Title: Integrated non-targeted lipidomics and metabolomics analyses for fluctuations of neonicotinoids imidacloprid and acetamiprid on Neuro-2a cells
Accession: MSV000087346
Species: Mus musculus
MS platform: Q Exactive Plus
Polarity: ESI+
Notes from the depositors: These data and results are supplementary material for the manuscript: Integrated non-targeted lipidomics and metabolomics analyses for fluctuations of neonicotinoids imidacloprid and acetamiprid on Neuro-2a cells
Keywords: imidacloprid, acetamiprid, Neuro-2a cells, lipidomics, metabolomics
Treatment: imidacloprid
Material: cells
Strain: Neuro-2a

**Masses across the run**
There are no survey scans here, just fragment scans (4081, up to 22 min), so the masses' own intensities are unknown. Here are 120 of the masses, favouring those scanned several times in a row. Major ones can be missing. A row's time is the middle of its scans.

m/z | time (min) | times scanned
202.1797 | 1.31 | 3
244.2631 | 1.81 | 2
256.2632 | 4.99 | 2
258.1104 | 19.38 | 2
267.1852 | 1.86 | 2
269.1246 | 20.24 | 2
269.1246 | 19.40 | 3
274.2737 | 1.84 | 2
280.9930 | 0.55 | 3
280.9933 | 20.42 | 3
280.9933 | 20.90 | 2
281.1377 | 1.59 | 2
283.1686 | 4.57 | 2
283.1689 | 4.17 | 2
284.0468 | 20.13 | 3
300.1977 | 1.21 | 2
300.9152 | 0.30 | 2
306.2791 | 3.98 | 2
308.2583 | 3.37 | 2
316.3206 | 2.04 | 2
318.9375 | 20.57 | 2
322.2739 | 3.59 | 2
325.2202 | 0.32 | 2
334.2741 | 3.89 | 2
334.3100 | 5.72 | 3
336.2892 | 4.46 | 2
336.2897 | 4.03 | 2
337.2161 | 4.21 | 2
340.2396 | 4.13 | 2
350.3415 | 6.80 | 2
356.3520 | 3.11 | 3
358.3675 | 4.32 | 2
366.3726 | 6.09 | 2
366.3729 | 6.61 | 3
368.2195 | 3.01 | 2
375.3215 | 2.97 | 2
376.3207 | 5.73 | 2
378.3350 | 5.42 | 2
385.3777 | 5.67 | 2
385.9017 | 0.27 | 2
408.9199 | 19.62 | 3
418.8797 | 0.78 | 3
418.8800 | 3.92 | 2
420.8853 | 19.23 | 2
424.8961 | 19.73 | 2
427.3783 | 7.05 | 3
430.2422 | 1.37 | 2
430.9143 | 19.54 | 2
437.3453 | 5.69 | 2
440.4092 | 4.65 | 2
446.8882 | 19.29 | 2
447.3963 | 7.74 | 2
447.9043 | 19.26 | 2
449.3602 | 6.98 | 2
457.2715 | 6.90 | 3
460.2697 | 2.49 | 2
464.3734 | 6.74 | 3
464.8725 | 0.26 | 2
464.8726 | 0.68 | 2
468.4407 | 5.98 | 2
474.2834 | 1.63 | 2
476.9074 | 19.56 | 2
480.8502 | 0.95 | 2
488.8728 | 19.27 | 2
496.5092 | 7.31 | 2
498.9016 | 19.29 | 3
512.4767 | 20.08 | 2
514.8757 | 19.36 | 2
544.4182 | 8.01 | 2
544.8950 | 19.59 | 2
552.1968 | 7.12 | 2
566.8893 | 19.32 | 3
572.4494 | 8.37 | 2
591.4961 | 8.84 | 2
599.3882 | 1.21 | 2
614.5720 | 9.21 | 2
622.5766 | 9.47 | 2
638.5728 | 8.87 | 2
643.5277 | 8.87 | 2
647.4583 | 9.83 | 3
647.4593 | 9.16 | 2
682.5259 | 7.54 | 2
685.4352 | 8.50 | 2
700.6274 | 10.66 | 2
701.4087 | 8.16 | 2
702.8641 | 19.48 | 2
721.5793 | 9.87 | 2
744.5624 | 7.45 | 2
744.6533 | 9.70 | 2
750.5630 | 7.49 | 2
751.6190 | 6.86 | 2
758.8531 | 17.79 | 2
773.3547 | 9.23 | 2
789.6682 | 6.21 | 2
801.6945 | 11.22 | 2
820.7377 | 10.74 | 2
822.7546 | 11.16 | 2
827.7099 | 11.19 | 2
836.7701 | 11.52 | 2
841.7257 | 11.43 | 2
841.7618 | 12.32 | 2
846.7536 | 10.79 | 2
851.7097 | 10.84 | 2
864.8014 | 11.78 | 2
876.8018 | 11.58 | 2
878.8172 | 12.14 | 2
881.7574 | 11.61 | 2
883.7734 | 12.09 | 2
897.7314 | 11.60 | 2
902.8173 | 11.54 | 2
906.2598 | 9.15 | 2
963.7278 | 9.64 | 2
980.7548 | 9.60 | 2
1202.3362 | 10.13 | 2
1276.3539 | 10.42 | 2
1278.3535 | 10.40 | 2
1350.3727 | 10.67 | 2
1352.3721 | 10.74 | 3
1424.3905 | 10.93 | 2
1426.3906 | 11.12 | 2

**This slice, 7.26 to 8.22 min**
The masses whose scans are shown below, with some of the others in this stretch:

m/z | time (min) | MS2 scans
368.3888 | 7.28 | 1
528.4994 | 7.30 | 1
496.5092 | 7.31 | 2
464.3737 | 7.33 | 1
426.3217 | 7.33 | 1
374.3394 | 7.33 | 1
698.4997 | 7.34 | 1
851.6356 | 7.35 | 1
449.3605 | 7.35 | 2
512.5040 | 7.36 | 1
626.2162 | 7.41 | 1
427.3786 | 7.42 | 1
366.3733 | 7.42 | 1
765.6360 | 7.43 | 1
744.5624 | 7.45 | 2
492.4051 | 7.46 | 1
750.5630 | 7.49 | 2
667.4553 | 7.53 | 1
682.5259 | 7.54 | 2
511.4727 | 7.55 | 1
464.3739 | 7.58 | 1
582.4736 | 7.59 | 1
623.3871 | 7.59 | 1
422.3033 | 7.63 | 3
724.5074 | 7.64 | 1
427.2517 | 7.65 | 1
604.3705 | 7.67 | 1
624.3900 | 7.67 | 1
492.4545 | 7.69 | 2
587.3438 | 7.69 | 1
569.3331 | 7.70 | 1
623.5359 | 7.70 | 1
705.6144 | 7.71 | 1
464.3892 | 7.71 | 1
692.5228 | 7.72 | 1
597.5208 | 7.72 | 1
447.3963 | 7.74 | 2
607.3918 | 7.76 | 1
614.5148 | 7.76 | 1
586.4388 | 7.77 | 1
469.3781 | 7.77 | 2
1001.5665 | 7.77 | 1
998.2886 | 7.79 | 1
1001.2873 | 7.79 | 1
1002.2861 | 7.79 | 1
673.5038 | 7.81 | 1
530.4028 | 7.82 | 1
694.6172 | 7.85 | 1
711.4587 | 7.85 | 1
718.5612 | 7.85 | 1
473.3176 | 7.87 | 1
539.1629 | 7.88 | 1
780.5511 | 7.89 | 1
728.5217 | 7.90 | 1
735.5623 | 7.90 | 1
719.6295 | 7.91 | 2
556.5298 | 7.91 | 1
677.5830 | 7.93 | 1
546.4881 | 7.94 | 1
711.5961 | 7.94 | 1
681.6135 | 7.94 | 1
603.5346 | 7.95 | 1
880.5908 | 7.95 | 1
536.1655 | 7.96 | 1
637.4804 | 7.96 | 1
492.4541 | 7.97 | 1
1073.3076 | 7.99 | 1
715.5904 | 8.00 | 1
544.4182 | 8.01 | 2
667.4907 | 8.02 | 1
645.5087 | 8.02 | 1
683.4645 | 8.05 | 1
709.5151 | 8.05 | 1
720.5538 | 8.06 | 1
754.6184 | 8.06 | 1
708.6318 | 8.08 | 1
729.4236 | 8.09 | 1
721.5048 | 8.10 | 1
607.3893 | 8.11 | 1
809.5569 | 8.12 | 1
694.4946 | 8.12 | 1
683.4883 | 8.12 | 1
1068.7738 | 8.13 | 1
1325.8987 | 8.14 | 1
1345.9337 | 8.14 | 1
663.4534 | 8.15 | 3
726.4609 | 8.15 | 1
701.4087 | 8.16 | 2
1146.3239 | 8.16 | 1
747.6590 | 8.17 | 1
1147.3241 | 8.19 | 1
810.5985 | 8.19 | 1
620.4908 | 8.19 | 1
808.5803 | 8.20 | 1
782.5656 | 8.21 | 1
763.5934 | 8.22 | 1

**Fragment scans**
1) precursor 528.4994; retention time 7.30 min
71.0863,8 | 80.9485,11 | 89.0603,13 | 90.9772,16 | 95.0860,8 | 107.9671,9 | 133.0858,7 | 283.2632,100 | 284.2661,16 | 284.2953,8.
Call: Formula C32H65NO4 ([M+H]+), rings plus double bonds: 1. No structure assigned.
Assigned peaks:
  71.0863 = C5H11+
  95.0860 = C7H11+
  283.2632 = C18H35O2+
  284.2953 = C18H38NO+

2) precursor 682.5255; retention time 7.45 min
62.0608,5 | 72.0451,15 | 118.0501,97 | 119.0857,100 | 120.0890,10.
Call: Fragments with one fitting formula: 119.0857 C9H11+, 118.0501 C4H8NO3+, 72.0451 C3H6NO+, 62.0608 C2H8NO+.

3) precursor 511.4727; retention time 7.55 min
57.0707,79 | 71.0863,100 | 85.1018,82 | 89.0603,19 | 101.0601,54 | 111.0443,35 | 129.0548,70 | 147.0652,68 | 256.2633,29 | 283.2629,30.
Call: Ion formula probably C32H63O4+. A better scan would help confirm this. Confidence 0.87.
Assigned peaks:
  57.0707 = C4H9+
  71.0863 = C5H11+
  85.1018 = C6H13+
  101.0601 = C5H9O2+
  111.0443 = C6H7O2+
  129.0548 = C6H9O3+
  147.0652 = C6H11O4+
  283.2629 = C18H35O2+

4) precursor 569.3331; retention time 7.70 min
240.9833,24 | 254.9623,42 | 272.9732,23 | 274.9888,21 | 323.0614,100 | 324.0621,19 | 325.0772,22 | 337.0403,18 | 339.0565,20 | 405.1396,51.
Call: Unassigned.

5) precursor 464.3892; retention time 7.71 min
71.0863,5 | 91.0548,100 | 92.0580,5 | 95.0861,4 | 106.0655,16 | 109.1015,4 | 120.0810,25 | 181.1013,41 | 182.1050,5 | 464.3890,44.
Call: Likely formula C32H49NO ([M+H]+, ion C32H50NO+). Confidence 0.93.
Assigned peaks:
  71.0863 = C5H11+
  91.0548 = C7H7+
  95.0861 = C7H11+
  106.0655 = C7H8N+
  109.1015 = C8H13+
  120.0810 = C8H10N+
  181.1013 = C14H13+
  464.3890 = C32H50NO+ (precursor)
Ranked candidates for C32H49NO [M+H]+:
  N,N-dibenzyloctadecanamide, CCCCCCCCCCCCCCCCCC(=O)N(Cc1ccccc1)Cc1ccccc1: 47%
  N,N-dibenzyl-1-[(2R,3R)-3-pentadecyloxiran-2-yl]methanamine, CCCCCCCCCCCCCCCC1OC1CN(Cc1ccccc1)Cc1ccccc1: 3%
  other: 50%

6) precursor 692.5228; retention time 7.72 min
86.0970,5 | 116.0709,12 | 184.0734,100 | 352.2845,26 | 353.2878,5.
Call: [M+H]+ of PC 29:0, C37H74NO8P (rule-based lipid annotation).
Assigned peaks:
  86.0970 = C5H12N+
  116.0709 = C5H10NO2+
  184.0734 = C5H15NO4P+
  352.2845 = C21H38NO3+

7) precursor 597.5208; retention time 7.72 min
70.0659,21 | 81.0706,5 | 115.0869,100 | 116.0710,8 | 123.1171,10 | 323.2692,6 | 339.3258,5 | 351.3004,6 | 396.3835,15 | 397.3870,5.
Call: Likely formula C35H68N2O5 ([M+H]+, ion C35H69N2O5+). Confidence 0.97. Class: Carboxylic acids and derivatives.
Assigned peaks:
  70.0659 = C4H8N+
  81.0706 = C6H9+
  115.0869 = C5H11N2O+
  116.0710 = C5H10NO2+
  323.2692 = C19H35N2O2+
  339.3258 = C22H43O2+
  351.3004 = C21H39N2O2+
  396.3835 = C25H50NO2+
Ranked candidates for C35H68N2O5 [M+H]+:
  CCCCCCCCCCCCCCCC(=O)OC(CCCCCC)CCCCCCC(=O)NC(CCCN)C(=O)O: 14%
  CCCCCCCCCCCCCC(=O)OC(CCCCCCCCCCCCC)CC(=O)NC(CCCN)C(=O)O (in silico): 7%
  5-amino-2-(9-decanoyloxyicosanoylamino)pentanoic acid, CCCCCCCCCCCC(CCCCCCCC(=O)NC(CCCN)C(=O)O)OC(=O)CCCCCCCCC: 5%
  other: 74%

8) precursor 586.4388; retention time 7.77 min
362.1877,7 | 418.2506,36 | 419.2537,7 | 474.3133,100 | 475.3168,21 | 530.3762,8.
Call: Likely formula C36H60NO3P ([M+H]+, ion C36H61NO3P+). Confidence 0.82.
Assigned peaks:
  362.1877 = C20H29NO3P+
  418.2506 = C24H37NO3P+
  474.3133 = C28H45NO3P+
  530.3762 = C32H53NO3P+ (C4H8 lost)
Ranked candidates for C36H60NO3P [M+H]+:
  CCCCN(CCCC)P(=O)(Oc1ccc(C(C)(C)C)cc1C(C)(C)C)Oc1ccc(C(C)(C)C)cc1C(C)(C)C (in silico): 11%
  CC(C)(C)c1cc(C(C)(C)C)c(OP(N)(=O)Oc2c(C(C)(C)C)cc(C(C)(C)C)cc2C(C)(C)C)c(C(C)(C)C)c1 (in silico): 3%
  other: 86%

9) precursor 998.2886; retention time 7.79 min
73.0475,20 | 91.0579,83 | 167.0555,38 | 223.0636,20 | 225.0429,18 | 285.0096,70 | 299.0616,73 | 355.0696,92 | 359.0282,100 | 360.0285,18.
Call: Likely siloxane background ion. Confidence 0.95.

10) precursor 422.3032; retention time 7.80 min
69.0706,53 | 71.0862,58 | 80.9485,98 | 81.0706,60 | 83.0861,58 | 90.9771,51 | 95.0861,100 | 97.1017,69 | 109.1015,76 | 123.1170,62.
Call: Fragments with one fitting formula: 109.1015 C8H13+, 97.1017 C7H13+, 95.0861 C7H11+, 83.0861 C6H11+, 81.0706 C6H9+, 71.0862 C5H11+, 69.0706 C5H9+.

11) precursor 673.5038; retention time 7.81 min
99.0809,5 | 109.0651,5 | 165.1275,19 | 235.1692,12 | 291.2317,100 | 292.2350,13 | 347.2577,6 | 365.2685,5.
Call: Tentatively CCCCCc1cc(C)c(CCCCCCCCC(=O)OCC(CO)OC(=O)CCCCCCCCc2oc(CCCCC)cc2C)o1 or a related isomer (C41H68O7, [M+H]+). Confidence 0.52. Class: Fatty Acyls.
Assigned peaks:
  99.0809 = C6H11O+
  109.0651 = C7H9O+
  165.1275 = C11H17O+
  235.1692 = C15H23O2+
  291.2317 = C19H31O2+
  347.2577 = C22H35O3+
  365.2685 = C22H37O4+
Ranked candidates for C41H68O7 [M+H]+:
  CCCCCc1cc(C)c(CCCCCCCCC(=O)OCC(CO)OC(=O)CCCCCCCCc2oc(CCCCC)cc2C)o1: 41%
  CCCCCc1cc(C)c(CCCCCCCCC(=O)OCC(CO)OC(=O)CCCCCCCCCCc2oc(CCC)cc2C)o1: 4%
  other: 55%

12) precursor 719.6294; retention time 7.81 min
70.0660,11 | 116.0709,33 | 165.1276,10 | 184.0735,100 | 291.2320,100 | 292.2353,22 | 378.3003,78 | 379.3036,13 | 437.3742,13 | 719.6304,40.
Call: Fragments with one fitting formula: 116.0709 C5H10NO2+, 70.0660 C4H8N+.

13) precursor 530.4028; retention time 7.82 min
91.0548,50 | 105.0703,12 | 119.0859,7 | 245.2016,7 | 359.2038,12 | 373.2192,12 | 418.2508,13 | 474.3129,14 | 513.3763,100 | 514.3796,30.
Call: Fragments with one fitting formula: 119.0859 C9H11+, 105.0703 C8H9+, 91.0548 C7H7+. Often a marker: 91.0548 (benzyl or tropylium); isomers are possible. Candidate ion formulas, none certain: C27H57NNaO7+, score 0.16.

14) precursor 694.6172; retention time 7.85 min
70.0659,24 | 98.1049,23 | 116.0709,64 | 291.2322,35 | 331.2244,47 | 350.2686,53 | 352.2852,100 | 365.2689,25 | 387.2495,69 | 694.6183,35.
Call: Fragments with one fitting formula: 116.0709 C5H10NO2+, 70.0659 C4H8N+. Often a marker: 70.0659 (proline immonium); isomers are possible.

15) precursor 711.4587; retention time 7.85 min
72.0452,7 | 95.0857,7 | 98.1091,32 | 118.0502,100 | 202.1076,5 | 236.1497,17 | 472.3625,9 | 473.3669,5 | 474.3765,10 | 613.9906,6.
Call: Comes out with scan 11, and the two masses fit one molecule, C41H68O7, as [M+H]+ there and [M+K]+ here. That would make the ion C41H68KO7+.

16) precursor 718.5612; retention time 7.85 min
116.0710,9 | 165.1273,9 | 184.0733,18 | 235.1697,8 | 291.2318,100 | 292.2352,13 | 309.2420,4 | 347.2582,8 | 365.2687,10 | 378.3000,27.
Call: Ion formula probably C43H76NO7+. Confidence 0.67.
Assigned peaks:
  165.1273 = C11H17O+
  235.1697 = C15H23O2+
  291.2318 = C19H31O2+
  309.2420 = C19H33O3+
  347.2582 = C22H35O3+
  365.2687 = C22H37O4+
  378.3000 = C23H40NO3+

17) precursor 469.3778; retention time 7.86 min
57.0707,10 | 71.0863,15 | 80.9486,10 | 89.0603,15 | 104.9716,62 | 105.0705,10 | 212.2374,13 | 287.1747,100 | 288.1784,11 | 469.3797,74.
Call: Likely formula C26H55O3P ([M+Na]+, ion C26H55NaO3P+). Confidence 0.83.
Assigned peaks:
  57.0707 = C4H9+
  71.0863 = C5H11+
  104.9716 = H3NaO3P+
  105.0705 = C8H9+
  287.1747 = C13H29NaO3P+
  469.3797 = C26H55NaO3P+ (precursor)
Ranked candidates for C26H55O3P [M+Na]+:
  ditridecyl hydrogen phosphite, CCCCCCCCCCCCCOP(O)OCCCCCCCCCCCCC: 33%
  bis(11-methyldodecyl) hydrogen phosphite, CC(C)CCCCCCCCCCOP(O)OCCCCCCCCCCC(C)C: 11%
  other: 56%

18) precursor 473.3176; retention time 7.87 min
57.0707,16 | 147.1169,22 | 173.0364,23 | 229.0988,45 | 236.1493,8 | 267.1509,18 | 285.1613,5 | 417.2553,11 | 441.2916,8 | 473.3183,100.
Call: Likely formula C29H45O3P ([M+H]+, ion C29H46O3P+). Confidence 0.96. Class: Benzene and substituted derivatives.
Assigned peaks:
  57.0707 = C4H9+
  147.1169 = C11H15+
  173.0364 = C7H10O3P+
  229.0988 = C11H18O3P+
  285.1613 = C15H26O3P+
  417.2553 = C25H38O3P+ (C4H8 lost)
  473.3183 = C29H46O3P+ (precursor)

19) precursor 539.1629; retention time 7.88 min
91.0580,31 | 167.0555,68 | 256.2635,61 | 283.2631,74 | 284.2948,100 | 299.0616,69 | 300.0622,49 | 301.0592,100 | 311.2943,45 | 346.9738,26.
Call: Not annotated.

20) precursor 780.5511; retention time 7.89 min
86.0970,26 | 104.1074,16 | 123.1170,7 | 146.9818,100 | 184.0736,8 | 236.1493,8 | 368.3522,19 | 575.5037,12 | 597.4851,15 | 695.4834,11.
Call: Likely formula C42H80NO8P ([M+Na]+, ion C42H80NNaO8P+). Confidence 0.80. Class: Glycerophospholipids.
Assigned peaks:
  86.0970 = C5H12N+
  104.1074 = C5H14NO+
  146.9818 = C2H5NaO4P+
  236.1493 = C10H22NO5+
  368.3522 = C23H46NO2+

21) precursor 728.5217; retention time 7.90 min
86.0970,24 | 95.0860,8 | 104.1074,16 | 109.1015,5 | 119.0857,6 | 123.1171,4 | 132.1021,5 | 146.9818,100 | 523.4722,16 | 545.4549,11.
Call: Likely formula C38H76NO8P ([M+Na]+, ion C38H76NNaO8P+). Confidence 0.90.
Assigned peaks:
  86.0970 = C5H12N+
  95.0860 = C7H11+
  104.1074 = C5H14NO+
  109.1015 = C8H13+
  119.0857 = C9H11+
  132.1021 = C6H14NO2+
  146.9818 = C2H5NaO4P+
  545.4549 = C33H62NaO4+

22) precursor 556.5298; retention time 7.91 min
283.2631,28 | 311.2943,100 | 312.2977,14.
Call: Ion formula probably C34H70NO4+. Confidence 0.65.
Assigned peaks:
  283.2631 = C18H35O2+
  311.2943 = C20H39O2+

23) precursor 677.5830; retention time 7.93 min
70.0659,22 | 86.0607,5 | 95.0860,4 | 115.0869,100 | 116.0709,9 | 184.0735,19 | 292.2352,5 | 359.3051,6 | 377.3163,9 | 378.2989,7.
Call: Tentatively CCCC=CCC=CCCCCCCCC(=O)OC(CCCCCCCCCCC)CCCCCCCC(=O)NC(CCCN)C(=O)O or a related isomer (C41H76N2O5, [M+H]+). Confidence 0.53.
Assigned peaks:
  70.0659 = C4H8N+
  86.0607 = C4H8NO+
  95.0860 = C7H11+
  115.0869 = C5H11N2O+
  116.0709 = C5H10NO2+
  359.3051 = C23H39N2O+
  377.3163 = C23H41N2O2+

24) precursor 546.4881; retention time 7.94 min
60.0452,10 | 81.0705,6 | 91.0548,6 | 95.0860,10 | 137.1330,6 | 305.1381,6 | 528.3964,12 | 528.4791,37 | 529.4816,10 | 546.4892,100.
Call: Ion formula probably C35H64NO3+. Confidence 0.74.
Assigned peaks:
  60.0452 = C2H6NO+
  81.0705 = C6H9+
  91.0548 = C7H7+
  95.0860 = C7H11+
  137.1330 = C10H17+
  528.4791 = C35H62NO2+ (H2O lost)
  546.4892 = C35H64NO3+ (precursor)

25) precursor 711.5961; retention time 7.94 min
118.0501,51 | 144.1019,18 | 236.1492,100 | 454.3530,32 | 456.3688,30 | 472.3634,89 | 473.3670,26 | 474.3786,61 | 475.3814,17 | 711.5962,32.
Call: Fragments with one fitting formula: 118.0501 C4H8NO3+.

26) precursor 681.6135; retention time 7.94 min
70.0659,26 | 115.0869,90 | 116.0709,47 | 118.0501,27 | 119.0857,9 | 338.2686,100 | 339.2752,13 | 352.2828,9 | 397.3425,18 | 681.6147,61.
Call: Likely formula C41H80N2O5 ([M+H]+, ion C41H81N2O5+). Confidence 0.92. Class: Carboxylic acids and derivatives.
Assigned peaks:
  70.0659 = C4H8N+
  115.0869 = C5H11N2O+
  116.0709 = C5H10NO2+
  118.0501 = C4H8NO3+
  119.0857 = C9H11+
  338.2686 = C20H36NO3+
  397.3425 = C23H45N2O3+
  681.6147 = C41H81N2O5+ (precursor)
Ranked candidates for C41H80N2O5 [M+H]+:
  5-amino-2-(8-icosanoyloxyhexadecanoylamino)pentanoic acid, CCCCCCCCCCCCCCCCCCCC(=O)OC(CCCCCCCC)CCCCCCC(=O)NC(CCCN)C(=O)O: 13%
  CCCCCCCCCCCCCCCCCC(=O)OC(CCCCCCCCC)CCCCCCCC(=O)NC(CCCN)C(=O)O: 10%
  CCCCCCCCCCCCCCCCCC(=O)OC(CCCCCCCCCCCCCCC)CC(=O)NC(CCCN)C(=O)O: 5%
  CCCCCCCCCCCCCCCCCCCCC(=O)OC(CCCCCCC)CCCCCCC(=O)NC(CCCN)C(=O)O: 5%
  other: 67%

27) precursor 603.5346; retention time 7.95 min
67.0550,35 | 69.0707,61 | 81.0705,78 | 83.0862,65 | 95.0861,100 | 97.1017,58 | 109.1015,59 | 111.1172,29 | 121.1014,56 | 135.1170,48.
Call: The ion is C39H71O4+. Confidence 1.00. Class: Glycerolipids.
Assigned peaks:
  67.0550 = C5H7+
  69.0707 = C5H9+
  81.0705 = C6H9+
  83.0862 = C6H11+
  95.0861 = C7H11+
  97.1017 = C7H13+
  109.1015 = C8H13+
  111.1172 = C8H15+
  121.1014 = C9H13+
  135.1170 = C10H15+

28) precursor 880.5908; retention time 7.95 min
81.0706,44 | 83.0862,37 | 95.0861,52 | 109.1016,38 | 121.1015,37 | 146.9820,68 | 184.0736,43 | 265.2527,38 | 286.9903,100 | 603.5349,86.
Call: Ion formula probably C45H87NO13P+. Confidence 0.67.
Assigned peaks:
  81.0706 = C6H9+
  83.0862 = C6H11+
  95.0861 = C7H11+
  109.1016 = C8H13+
  121.1015 = C9H13+
  184.0736 = C5H15NO4P+
  265.2527 = C18H33O+
  603.5349 = C39H71O4+

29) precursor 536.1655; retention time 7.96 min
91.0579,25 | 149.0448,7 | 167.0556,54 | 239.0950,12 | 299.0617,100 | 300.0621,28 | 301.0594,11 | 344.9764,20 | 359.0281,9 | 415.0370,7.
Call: Likely siloxane background ion. Confidence 0.95.

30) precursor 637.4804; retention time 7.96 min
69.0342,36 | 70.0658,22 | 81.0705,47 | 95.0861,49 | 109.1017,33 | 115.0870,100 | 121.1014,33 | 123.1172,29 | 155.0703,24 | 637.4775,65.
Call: Fragments with one fitting formula: 121.1014 C9H13+, 115.0870 C5H11N2O+, 109.1017 C8H13+, 95.0861 C7H11+, 81.0705 C6H9+, 70.0658 C4H8N+, 69.0342 C4H5O+. Often a marker: 70.0658 (proline immonium); isomers are possible.

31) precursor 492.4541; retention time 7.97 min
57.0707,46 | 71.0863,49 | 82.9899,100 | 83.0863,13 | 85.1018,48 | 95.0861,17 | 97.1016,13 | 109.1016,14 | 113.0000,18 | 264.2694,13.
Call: Fragments with one fitting formula: 109.1016 C8H13+, 97.1016 C7H13+, 95.0861 C7H11+, 85.1018 C6H13+, 83.0863 C6H11+, 71.0863 C5H11+, 57.0707 C4H9+.

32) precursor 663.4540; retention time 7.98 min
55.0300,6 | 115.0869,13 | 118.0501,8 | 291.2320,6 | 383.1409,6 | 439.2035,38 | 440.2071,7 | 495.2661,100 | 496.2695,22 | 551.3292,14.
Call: [M+H]+ of C42H63O4P, probably Tris(2,4-di-tert-butylphenyl)phosphate, CC(C)(C)c1ccc(OP(=O)(Oc2ccc(C(C)(C)C)cc2C(C)(C)C)Oc2ccc(C(C)(C)C)cc2C(C)(C)C)c(C(C)(C)C)c1. Confidence 0.79. Class: Organic phosphoric acids and derivatives.
Assigned peaks:
  383.1409 = C22H24O4P+
  439.2035 = C26H32O4P+
  495.2661 = C30H40O4P+
  551.3292 = C34H48O4P+
Ranked candidates for C42H63O4P [M+H]+:
  Tris(2,4-di-tert-butylphenyl)phosphate, CC(C)(C)c1ccc(OP(=O)(Oc2ccc(C(C)(C)C)cc2C(C)(C)C)Oc2ccc(C(C)(C)C)cc2C(C)(C)C)c(C(C)(C)C)c1: 79%
  other: 21%

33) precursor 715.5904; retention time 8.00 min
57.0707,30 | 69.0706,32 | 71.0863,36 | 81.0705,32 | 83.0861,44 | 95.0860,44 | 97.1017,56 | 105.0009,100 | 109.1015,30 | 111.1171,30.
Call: Fragments with one fitting formula: 111.1171 C8H15+, 109.1015 C8H13+, 97.1017 C7H13+, 95.0860 C7H11+, 83.0861 C6H11+, 81.0705 C6H9+, 71.0863 C5H11+, 69.0706 C5H9+, 57.0707 C4H9+. Candidate ion formulas, none certain: C42H83O6S+, score 0.10.

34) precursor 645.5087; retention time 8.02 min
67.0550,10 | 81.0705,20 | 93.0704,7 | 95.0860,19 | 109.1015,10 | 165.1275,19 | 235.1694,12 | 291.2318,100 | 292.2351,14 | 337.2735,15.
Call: Likely formula C40H68O6 ([M+H]+, ion C40H69O6+). Confidence 0.97.
Assigned peaks:
  67.0550 = C5H7+
  81.0705 = C6H9+
  93.0704 = C7H9+
  95.0860 = C7H11+
  109.1015 = C8H13+
  165.1275 = C11H17O+
  235.1694 = C15H23O2+
  291.2318 = C19H31O2+
  337.2735 = C21H37O3+

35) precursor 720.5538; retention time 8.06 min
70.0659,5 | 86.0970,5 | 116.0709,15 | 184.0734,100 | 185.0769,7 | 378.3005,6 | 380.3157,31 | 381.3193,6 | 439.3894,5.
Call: phosphatidylcholine; PC 31:0; C39H78NO8P; [M+H]+. Only the total of carbons and double bonds is known.
Assigned peaks:
  70.0659 = C4H8N+
  86.0970 = C5H12N+
  116.0709 = C5H10NO2+
  184.0734 = C5H15NO4P+
  378.3005 = C23H40NO3+
  380.3157 = C23H42NO3+

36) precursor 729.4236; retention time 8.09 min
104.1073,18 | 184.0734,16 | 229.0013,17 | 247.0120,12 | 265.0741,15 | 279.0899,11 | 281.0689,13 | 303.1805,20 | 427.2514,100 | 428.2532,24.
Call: Fragments with one fitting formula: 104.1073 C5H14NO+. Often a marker: 104.1073 (choline); isomers are possible.

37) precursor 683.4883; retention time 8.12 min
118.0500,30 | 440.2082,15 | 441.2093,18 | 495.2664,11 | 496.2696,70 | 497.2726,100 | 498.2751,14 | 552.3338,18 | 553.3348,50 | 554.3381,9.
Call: Fragments with one fitting formula: 118.0500 C4H8NO3+.

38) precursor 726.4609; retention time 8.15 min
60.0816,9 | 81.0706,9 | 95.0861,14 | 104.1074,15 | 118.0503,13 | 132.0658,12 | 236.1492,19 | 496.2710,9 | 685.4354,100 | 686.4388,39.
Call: Fragments with one fitting formula: 132.0658 C5H10NO3+, 118.0503 C4H8NO3+, 104.1074 C5H14NO+, 95.0861 C7H11+, 81.0706 C6H9+, 60.0816 C3H10N+.

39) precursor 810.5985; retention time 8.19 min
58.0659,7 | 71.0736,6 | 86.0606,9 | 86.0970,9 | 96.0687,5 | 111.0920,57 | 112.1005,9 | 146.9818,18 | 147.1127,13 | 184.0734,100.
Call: [M+H]+ of PC 38:4, C46H84NO8P. Confidence 1.00.
Assigned peaks:
  58.0659 = C3H8N+
  86.0606 = C4H8NO+
  86.0970 = C5H12N+
  184.0734 = C5H15NO4P+

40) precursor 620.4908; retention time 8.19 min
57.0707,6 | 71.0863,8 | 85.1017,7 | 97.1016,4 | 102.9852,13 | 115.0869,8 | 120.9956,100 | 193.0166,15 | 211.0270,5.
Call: Fragments with one fitting formula: 115.0869 C5H11N2O+, 85.1017 C6H13+, 71.0863 C5H11+, 57.0707 C4H9+. Candidate ion formulas, none certain: C34H70NO6S+, score 0.46.

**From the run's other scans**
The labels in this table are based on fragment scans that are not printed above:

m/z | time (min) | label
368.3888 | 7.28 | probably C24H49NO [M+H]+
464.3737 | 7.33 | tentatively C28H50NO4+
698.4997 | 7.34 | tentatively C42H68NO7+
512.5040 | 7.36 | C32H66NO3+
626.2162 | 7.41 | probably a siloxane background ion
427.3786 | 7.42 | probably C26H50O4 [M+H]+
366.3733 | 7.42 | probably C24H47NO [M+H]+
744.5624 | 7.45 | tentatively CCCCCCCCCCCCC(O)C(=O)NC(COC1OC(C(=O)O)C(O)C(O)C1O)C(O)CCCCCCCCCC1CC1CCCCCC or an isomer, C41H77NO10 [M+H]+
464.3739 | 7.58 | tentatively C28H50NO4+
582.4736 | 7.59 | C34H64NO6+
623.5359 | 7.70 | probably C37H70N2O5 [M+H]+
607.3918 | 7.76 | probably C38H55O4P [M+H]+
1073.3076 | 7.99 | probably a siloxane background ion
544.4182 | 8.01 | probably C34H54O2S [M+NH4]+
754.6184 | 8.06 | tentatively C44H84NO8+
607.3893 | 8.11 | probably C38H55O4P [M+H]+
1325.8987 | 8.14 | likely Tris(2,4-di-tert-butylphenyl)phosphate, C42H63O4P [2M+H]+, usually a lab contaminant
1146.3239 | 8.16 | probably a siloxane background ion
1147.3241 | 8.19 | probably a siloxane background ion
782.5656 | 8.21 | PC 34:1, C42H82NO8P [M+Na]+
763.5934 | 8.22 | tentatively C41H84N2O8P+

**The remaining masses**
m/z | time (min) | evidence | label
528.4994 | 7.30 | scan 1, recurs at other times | probably C32H65NO4 [M+H]+ (perhaps background, or a peak's tail)
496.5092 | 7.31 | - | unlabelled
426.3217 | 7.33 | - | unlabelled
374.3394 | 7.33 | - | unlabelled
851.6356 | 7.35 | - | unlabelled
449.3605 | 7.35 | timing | probably [M+Na]+ of the molecule that gives 427.3786 (C26H50O4)
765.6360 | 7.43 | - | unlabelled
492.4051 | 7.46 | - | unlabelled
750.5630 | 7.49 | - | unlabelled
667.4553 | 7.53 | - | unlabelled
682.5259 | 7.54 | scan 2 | unlabelled
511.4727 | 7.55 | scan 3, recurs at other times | tentatively C32H63O4+ (perhaps background, or a peak's tail)
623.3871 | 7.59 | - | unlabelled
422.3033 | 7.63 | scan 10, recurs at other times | unlabelled (perhaps background, or a peak's tail)
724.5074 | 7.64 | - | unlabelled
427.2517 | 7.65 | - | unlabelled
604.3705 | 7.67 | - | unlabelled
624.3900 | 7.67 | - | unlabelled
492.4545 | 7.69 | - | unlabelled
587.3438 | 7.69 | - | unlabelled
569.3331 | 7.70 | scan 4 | unlabelled
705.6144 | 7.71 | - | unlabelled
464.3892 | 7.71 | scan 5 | probably C32H49NO [M+H]+
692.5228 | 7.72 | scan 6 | PC 29:0, C37H74NO8P [M+H]+
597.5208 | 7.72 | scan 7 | probably C35H68N2O5 [M+H]+
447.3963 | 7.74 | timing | probably [M+H]+ of the molecule that gives 469.3781 (C26H55O3P)
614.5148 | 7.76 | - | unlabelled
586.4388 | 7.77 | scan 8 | probably C36H60NO3P [M+H]+
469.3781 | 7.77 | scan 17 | probably C26H55O3P [M+Na]+
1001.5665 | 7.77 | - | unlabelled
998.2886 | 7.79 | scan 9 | probably a siloxane background ion
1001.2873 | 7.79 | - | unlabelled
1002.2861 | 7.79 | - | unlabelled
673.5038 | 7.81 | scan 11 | tentatively CCCCCc1cc(C)c(CCCCCCCCC(=O)OCC(CO)OC(=O)CCCCCCCCc2oc(CCCCC)cc2C)o1 or an isomer, C41H68O7 [M+H]+
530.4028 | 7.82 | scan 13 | unlabelled
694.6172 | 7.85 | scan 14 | unlabelled
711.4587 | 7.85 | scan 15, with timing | probably [M+K]+ of the molecule that gives 673.5038 (C41H68O7)
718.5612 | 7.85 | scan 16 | tentatively C43H76NO7+
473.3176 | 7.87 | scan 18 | probably C29H45O3P [M+H]+
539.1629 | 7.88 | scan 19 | unlabelled
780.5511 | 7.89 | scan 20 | probably C42H80NO8P [M+Na]+
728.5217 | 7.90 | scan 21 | probably C38H76NO8P [M+Na]+
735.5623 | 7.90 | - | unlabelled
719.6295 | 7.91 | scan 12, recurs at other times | unlabelled (perhaps background, or a peak's tail)
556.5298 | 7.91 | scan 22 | tentatively C34H70NO4+
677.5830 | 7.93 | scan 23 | tentatively CCCC=CCC=CCCCCCCCC(=O)OC(CCCCCCCCCCC)CCCCCCCC(=O)NC(CCCN)C(=O)O or an isomer, C41H76N2O5 [M+H]+
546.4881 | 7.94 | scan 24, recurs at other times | tentatively C35H64NO3+ (perhaps background, or a peak's tail)
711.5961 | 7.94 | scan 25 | unlabelled
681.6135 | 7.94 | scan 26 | probably C41H80N2O5 [M+H]+
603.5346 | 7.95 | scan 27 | C39H71O4+
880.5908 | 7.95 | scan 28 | tentatively C45H87NO13P+
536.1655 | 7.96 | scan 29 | probably a siloxane background ion
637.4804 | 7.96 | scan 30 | unlabelled
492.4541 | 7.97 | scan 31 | unlabelled
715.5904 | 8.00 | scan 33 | unlabelled
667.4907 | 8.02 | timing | probably [M+Na]+ of the molecule that gives 645.5087 (C40H68O6)
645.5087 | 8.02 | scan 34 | probably C40H68O6 [M+H]+
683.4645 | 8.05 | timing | probably [M+K]+ of the molecule that gives 645.5087 (C40H68O6)
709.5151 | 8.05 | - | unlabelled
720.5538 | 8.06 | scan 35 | PC 31:0, C39H78NO8P [M+H]+
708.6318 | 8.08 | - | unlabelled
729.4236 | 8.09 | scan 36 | unlabelled
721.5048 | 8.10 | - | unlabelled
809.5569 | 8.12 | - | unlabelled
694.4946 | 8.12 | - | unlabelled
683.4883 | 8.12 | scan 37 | unlabelled
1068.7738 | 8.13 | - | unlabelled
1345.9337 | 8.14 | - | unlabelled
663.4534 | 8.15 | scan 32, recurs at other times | likely Tris(2,4-di-tert-butylphenyl)phosphate, C42H63O4P [M+H]+, usually a lab contaminant (perhaps background, or a peak's tail)
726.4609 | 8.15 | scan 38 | unlabelled
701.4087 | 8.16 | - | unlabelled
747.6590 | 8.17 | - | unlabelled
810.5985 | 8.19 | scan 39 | PC 38:4, C46H84NO8P [M+H]+
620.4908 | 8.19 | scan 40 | unlabelled
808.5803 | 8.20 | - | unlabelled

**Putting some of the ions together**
- At 7.42 min, 2 masses probably come from one molecule, C26H50O4: 427.3786 [M+H]+ and 449.3605 [M+Na]+.
- At 7.77 min, 2 masses probably come from one molecule, C26H55O3P: 469.3781 [M+Na]+ and 447.3963 [M+H]+.
- At 7.81 min, 2 masses probably come from one molecule, tentatively CCCCCc1cc(C)c(CCCCCCCCC(=O)OCC(CO)OC(=O)CCCCCCCCc2oc(CCCCC)cc2C)o1 or an isomer (C41H68O7): 673.5038 [M+H]+ and 711.4587 [M+K]+.
- At 8.02 min, 3 masses probably come from one molecule, C40H68O6: 645.5087 [M+H]+, 667.4907 [M+Na]+ and 683.4645 [M+K]+.